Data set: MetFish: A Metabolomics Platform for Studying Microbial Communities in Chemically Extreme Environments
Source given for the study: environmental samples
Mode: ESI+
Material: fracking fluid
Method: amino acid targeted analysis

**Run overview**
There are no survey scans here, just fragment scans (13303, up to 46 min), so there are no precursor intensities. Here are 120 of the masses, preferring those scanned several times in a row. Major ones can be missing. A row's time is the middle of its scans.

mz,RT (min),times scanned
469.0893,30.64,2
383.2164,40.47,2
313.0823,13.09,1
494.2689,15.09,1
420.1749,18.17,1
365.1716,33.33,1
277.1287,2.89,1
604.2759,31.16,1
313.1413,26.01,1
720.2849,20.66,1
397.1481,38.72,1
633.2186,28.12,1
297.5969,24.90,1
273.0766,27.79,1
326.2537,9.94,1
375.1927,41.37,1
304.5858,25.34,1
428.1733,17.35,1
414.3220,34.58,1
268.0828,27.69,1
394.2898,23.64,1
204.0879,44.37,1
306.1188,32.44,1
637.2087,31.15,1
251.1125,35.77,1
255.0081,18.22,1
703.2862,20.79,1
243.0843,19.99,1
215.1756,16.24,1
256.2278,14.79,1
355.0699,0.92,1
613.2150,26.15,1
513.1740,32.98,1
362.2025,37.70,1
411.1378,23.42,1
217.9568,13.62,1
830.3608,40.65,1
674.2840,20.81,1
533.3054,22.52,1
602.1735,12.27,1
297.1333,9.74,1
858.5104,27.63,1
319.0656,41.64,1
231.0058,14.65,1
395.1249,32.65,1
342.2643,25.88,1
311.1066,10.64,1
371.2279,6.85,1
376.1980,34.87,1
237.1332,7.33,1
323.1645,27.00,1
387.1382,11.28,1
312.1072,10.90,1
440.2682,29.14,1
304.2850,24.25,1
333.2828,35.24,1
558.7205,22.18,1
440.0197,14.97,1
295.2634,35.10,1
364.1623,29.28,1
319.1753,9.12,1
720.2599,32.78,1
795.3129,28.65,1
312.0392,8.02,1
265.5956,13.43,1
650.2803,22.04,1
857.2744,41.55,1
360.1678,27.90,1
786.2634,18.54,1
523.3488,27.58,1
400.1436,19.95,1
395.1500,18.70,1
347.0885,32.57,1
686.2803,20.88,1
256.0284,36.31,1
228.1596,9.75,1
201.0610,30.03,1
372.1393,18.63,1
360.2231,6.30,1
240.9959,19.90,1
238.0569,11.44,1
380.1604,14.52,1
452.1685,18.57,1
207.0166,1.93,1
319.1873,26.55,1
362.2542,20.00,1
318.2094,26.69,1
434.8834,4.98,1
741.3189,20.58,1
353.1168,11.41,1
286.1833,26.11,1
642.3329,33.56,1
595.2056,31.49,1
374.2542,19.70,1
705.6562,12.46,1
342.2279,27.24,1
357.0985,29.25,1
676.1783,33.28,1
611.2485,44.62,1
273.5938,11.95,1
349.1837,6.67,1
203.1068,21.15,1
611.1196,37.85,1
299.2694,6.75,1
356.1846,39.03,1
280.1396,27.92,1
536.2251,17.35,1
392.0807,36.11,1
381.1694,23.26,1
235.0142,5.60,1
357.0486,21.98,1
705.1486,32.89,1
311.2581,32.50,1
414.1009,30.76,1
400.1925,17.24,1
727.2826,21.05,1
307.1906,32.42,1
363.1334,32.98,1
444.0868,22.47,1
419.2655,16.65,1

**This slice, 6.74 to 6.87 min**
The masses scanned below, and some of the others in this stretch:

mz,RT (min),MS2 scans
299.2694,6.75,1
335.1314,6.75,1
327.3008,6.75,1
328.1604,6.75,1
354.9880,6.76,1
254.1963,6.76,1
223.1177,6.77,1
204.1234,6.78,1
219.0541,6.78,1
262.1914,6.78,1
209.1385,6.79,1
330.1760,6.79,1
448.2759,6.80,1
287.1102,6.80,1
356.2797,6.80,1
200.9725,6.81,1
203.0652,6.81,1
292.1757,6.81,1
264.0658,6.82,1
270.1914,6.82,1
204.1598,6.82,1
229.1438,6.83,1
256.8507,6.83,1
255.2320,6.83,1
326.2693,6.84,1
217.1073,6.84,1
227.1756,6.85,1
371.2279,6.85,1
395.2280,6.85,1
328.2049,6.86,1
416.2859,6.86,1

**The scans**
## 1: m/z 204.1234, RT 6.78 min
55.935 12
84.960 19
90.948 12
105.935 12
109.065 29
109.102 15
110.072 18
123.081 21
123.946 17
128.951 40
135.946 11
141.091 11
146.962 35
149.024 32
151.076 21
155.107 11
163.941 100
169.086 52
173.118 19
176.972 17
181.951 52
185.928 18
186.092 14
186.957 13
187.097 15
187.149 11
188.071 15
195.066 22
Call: Tentative composition C9H18NO4+. Some main peaks are unassigned, so the spectrum may be mixed.

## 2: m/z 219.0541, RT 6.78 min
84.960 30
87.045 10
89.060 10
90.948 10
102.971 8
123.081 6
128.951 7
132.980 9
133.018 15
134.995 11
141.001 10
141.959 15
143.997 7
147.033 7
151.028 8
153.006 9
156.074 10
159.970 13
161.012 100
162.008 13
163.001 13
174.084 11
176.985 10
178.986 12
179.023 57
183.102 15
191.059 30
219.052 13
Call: Neutral losses: CO to 191.059. By mass alone: 89.060 C4H9O2+, 87.045 C4H7O2+.

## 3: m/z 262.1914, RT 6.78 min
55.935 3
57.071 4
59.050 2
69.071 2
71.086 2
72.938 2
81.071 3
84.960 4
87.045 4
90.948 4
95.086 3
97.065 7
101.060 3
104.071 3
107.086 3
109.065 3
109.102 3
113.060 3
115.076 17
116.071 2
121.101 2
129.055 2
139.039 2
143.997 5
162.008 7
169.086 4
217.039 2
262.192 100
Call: By mass alone: 121.101 C9H13+, 109.102 C8H13+, 109.065 C7H9O+, 107.086 C8H11+, 97.065 C6H9O+, 95.086 C7H11+, 81.071 C6H9+, 71.086 C5H11+, 69.071 C5H9+, 59.050 C3H7O+, 57.071 C4H9+.

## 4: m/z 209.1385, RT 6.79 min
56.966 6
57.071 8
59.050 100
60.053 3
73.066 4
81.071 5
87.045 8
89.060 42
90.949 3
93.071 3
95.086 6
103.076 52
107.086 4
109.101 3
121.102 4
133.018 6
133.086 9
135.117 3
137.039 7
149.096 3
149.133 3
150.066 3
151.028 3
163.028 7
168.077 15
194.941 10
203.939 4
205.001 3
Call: Likely COCCOCCOCCOCCO (C9H20O5, [M+H]+). Likely class: Organooxygen compounds.
Annotated peaks:
133.086 C6H13O3+ (loss of C3H8O2)
107.086 C8H11+
103.076 C5H11O2+
95.086 C7H11+
89.060 C4H9O2+
87.045 C4H7O2+
81.071 C6H9+
59.050 C3H7O+
57.071 C4H9+
Ranked candidates for C9H20O5 [M+H]+:
COCCOCCOCCOCCO: 0.76
something else: 0.24

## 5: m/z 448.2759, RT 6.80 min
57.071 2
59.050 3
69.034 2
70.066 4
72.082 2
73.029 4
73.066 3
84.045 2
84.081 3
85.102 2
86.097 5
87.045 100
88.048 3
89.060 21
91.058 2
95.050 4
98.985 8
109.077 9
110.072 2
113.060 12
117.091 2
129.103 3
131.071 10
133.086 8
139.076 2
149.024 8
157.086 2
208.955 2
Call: Tentative composition C18H42NO11+.
Annotated peaks:
149.024 C8H5O3+
133.086 C6H13O3+
131.071 C6H11O3+
113.060 C6H9O2+
89.060 C4H9O2+
87.045 C4H7O2+

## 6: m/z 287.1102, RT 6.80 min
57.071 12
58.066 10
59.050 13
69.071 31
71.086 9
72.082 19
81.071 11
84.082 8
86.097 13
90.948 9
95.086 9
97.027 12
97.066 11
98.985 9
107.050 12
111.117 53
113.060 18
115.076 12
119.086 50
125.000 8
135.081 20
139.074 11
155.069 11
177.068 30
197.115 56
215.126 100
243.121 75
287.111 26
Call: Neutral losses: CO2 to 243.121, C5H8O4 to 155.069. By mass alone: 135.081 C9H11O+, 119.086 C9H11+, 115.076 C6H11O2+, 113.060 C6H9O2+, 107.050 C7H7O+, 97.066 C6H9O+, 95.086 C7H11+, 86.097 C5H12N+, 84.082 C5H10N+, 81.071 C6H9+, 72.082 C4H10N+, 71.086 C5H11+, 69.071 C5H9+, 59.050 C3H7O+, 58.066 C3H8N+, 57.071 C4H9+.

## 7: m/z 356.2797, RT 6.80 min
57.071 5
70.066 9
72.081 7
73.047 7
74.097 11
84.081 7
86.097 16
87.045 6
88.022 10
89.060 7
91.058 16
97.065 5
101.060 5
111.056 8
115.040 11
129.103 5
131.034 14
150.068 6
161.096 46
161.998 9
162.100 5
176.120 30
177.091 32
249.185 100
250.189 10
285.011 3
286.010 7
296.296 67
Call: Tentative composition C20H38NO4+.
Annotated peaks:
177.091 C11H13O2+
176.120 C12H16O+•
161.096 C11H13O+
131.034 C5H7O4+
115.040 C5H7O3+
101.060 C5H9O2+
97.065 C6H9O+
87.045 C4H7O2+
57.071 C4H9+

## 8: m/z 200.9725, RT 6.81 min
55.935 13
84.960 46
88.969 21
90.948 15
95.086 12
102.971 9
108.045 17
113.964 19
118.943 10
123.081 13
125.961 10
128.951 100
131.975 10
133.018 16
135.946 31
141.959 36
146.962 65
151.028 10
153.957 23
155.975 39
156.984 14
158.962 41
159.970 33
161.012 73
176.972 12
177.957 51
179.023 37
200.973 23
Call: Reads as iron adduct ion (FeC5H7NO4+).

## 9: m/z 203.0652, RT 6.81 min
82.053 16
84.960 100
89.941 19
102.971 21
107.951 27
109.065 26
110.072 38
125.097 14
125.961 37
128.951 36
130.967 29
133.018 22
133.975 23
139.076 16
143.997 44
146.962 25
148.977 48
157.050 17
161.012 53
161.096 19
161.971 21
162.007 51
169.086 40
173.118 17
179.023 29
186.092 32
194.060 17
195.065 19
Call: By mass alone: 110.072 C5H8N3+. Possible markers: 110.072 (histidine immonium).

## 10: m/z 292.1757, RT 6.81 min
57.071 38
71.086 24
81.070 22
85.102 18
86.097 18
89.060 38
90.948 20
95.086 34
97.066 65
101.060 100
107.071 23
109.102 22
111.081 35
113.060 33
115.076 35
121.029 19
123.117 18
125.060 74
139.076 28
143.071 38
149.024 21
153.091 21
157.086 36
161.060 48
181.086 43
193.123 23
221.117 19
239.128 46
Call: Tentative composition C13H26NO6+.
Annotated peaks:
239.128 C13H19O4+ (loss of 2 H2O + NH3)
193.123 C12H17O2+
181.086 C10H13O3+
161.060 C10H9O2+
157.086 C8H13O3+
153.091 C9H13O2+
149.024 C8H5O3+
143.071 C7H11O3+
139.076 C8H11O2+
125.060 C7H9O2+
123.117 C9H15+
121.029 C7H5O2+
115.076 C6H11O2+
113.060 C6H9O2+
111.081 C7H11O+
109.102 C8H13+
107.071 C4H11O3+
101.060 C5H9O2+
97.066 C6H9O+
95.086 C7H11+
89.060 C4H9O2+
86.097 C5H12N+
85.102 C6H13+
81.070 C6H9+
71.086 C5H11+
57.071 C4H9+

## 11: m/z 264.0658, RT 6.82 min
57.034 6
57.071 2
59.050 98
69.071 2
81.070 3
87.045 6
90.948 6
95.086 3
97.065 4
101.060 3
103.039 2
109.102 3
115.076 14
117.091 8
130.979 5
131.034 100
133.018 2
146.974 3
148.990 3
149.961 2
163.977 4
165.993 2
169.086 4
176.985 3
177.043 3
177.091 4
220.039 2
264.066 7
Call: By mass alone: 117.091 C6H13O2+, 115.076 C6H11O2+, 87.045 C4H7O2+, 59.050 C3H7O+, 57.034 C3H5O+.

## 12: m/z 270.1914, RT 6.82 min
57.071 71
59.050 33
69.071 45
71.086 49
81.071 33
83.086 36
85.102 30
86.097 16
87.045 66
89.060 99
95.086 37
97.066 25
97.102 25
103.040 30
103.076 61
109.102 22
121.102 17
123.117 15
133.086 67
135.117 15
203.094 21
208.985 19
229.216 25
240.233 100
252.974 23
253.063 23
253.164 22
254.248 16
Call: Tentative composition C11H28NO6+. The call may need more than this one scan.
Annotated peaks:
135.117 C10H15+
133.086 C6H13O3+
123.117 C9H15+
121.102 C9H13+
109.102 C8H13+
103.076 C5H11O2+
103.040 C4H7O3+
97.102 C7H13+
97.066 C6H9O+
95.086 C7H11+
89.060 C4H9O2+
87.045 C4H7O2+
85.102 C6H13+
83.086 C6H11+
81.071 C6H9+
71.086 C5H11+
69.071 C5H9+
59.050 C3H7O+
57.071 C4H9+
Ranked candidates for C11H24O6 [M+NH4]+:
2,5,8,11,14-Pentaoxahexadecan-16-ol, COCCOCCOCCOCCOCCO: 0.33
something else: 0.67

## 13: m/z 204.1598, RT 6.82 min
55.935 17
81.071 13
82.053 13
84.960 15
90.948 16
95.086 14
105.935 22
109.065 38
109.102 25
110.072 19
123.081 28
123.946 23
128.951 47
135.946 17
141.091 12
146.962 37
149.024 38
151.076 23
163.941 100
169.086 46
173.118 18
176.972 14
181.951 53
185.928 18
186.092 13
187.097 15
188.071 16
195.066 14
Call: Tentative composition C10H22NO3+. The call may need more than this one scan. Some main peaks are unassigned, so the spectrum may be mixed.

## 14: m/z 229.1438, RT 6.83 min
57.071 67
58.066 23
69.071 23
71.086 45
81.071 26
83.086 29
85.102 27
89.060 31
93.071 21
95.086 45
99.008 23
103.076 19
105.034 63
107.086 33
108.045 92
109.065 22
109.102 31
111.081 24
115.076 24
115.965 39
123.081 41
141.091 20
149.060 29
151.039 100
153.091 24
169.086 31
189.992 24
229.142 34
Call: Tentative composition C12H21O4+.
Annotated peaks:
229.142 C12H21O4+ precursor
169.086 C9H13O3+ (loss of C3H8O)
153.091 C9H13O2+ (loss of C3H8O2)
149.060 C9H9O2+
141.091 C8H13O2+ (loss of C4H8O2)
123.081 C8H11O+
115.076 C6H11O2+
111.081 C7H11O+
109.102 C8H13+
109.065 C7H9O+
107.086 C8H11+
105.034 C7H5O+
103.076 C5H11O2+
99.008 C4H3O3+
95.086 C7H11+
93.071 C7H9+
89.060 C4H9O2+
85.102 C6H13+
83.086 C6H11+
81.071 C6H9+
71.086 C5H11+
69.071 C5H9+
57.071 C4H9+

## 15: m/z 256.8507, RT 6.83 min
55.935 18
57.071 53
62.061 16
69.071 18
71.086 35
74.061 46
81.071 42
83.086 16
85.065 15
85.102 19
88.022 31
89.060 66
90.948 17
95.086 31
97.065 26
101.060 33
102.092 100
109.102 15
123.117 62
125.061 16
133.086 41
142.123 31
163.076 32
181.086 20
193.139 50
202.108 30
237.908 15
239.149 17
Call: Not annotated.

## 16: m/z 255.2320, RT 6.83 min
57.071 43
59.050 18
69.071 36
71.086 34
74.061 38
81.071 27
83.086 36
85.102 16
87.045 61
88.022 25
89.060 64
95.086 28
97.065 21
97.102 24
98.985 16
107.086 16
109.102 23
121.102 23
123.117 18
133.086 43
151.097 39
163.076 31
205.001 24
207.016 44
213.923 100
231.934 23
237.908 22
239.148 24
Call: Composition C16H31O2+; not identified further.
Annotated peaks:
123.117 C9H15+
121.102 C9H13+
109.102 C8H13+
107.086 C8H11+
97.102 C7H13+
97.065 C6H9O+
95.086 C7H11+
87.045 C4H7O2+
85.102 C6H13+
83.086 C6H11+
81.071 C6H9+
71.086 C5H11+
69.071 C5H9+
59.050 C3H7O+
57.071 C4H9+

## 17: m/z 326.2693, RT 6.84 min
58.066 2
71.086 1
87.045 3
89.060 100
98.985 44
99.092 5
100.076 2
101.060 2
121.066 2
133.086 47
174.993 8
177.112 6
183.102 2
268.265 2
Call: By mass alone: 133.086 C6H13O3+, 89.060 C4H9O2+. Possible markers: 133.086 (polyethylene glycol unit), 89.060 (polyethylene glycol unit).

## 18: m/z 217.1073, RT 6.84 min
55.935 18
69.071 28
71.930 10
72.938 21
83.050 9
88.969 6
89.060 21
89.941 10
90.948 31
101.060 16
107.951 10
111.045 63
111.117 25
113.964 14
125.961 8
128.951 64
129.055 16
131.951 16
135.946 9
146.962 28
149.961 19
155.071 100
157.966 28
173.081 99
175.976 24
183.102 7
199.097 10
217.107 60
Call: Tentative composition C10H17O5+.
Annotated peaks:
217.107 C10H17O5+ precursor
199.097 C10H15O4+ (loss of H2O)
173.081 C8H13O4+ (loss of C2H4O)
155.071 C8H11O3+ (loss of C2H6O2)
129.055 C6H9O3+ (loss of C4H8O2)
111.117 C8H15+
111.045 C6H7O2+
101.060 C5H9O2+
89.060 C4H9O2+
83.050 C5H7O+
69.071 C5H9+

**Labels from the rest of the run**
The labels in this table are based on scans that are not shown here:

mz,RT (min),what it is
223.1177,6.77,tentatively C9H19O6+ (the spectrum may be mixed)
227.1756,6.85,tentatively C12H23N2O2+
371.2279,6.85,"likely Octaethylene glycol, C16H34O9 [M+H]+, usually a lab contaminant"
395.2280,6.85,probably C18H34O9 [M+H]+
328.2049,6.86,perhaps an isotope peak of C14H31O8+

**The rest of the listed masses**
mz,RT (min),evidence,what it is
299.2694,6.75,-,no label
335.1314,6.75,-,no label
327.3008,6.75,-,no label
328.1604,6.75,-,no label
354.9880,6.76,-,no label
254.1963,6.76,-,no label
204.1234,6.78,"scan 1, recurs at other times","tentatively C9H18NO4+ (the spectrum may be mixed) (perhaps background, or a peak's tail)"
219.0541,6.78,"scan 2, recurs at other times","no label (perhaps background, or a peak's tail)"
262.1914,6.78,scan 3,no label
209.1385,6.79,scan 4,"likely COCCOCCOCCOCCO, C9H20O5 [M+H]+, usually a lab contaminant"
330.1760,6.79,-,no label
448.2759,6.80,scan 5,tentatively C18H42NO11+
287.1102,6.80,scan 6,no label
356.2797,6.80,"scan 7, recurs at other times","tentatively C20H38NO4+ (perhaps background, or a peak's tail)"
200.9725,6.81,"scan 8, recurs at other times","probably an iron adduct ion (perhaps background, or a peak's tail)"
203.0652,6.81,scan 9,no label
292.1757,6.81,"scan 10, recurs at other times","tentatively C13H26NO6+ (perhaps background, or a peak's tail)"
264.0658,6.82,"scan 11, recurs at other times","no label (perhaps background, or a peak's tail)"
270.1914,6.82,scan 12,tentatively C11H28NO6+
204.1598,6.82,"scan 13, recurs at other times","tentatively C10H22NO3+ (the spectrum may be mixed) (perhaps background, or a peak's tail)"
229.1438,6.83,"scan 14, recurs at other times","tentatively C12H21O4+ (perhaps background, or a peak's tail)"
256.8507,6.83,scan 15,no label
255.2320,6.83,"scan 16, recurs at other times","C16H31O2+ (perhaps background, or a peak's tail)"
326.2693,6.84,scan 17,no label
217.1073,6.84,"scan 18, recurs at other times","tentatively C10H17O5+ (perhaps background, or a peak's tail)"
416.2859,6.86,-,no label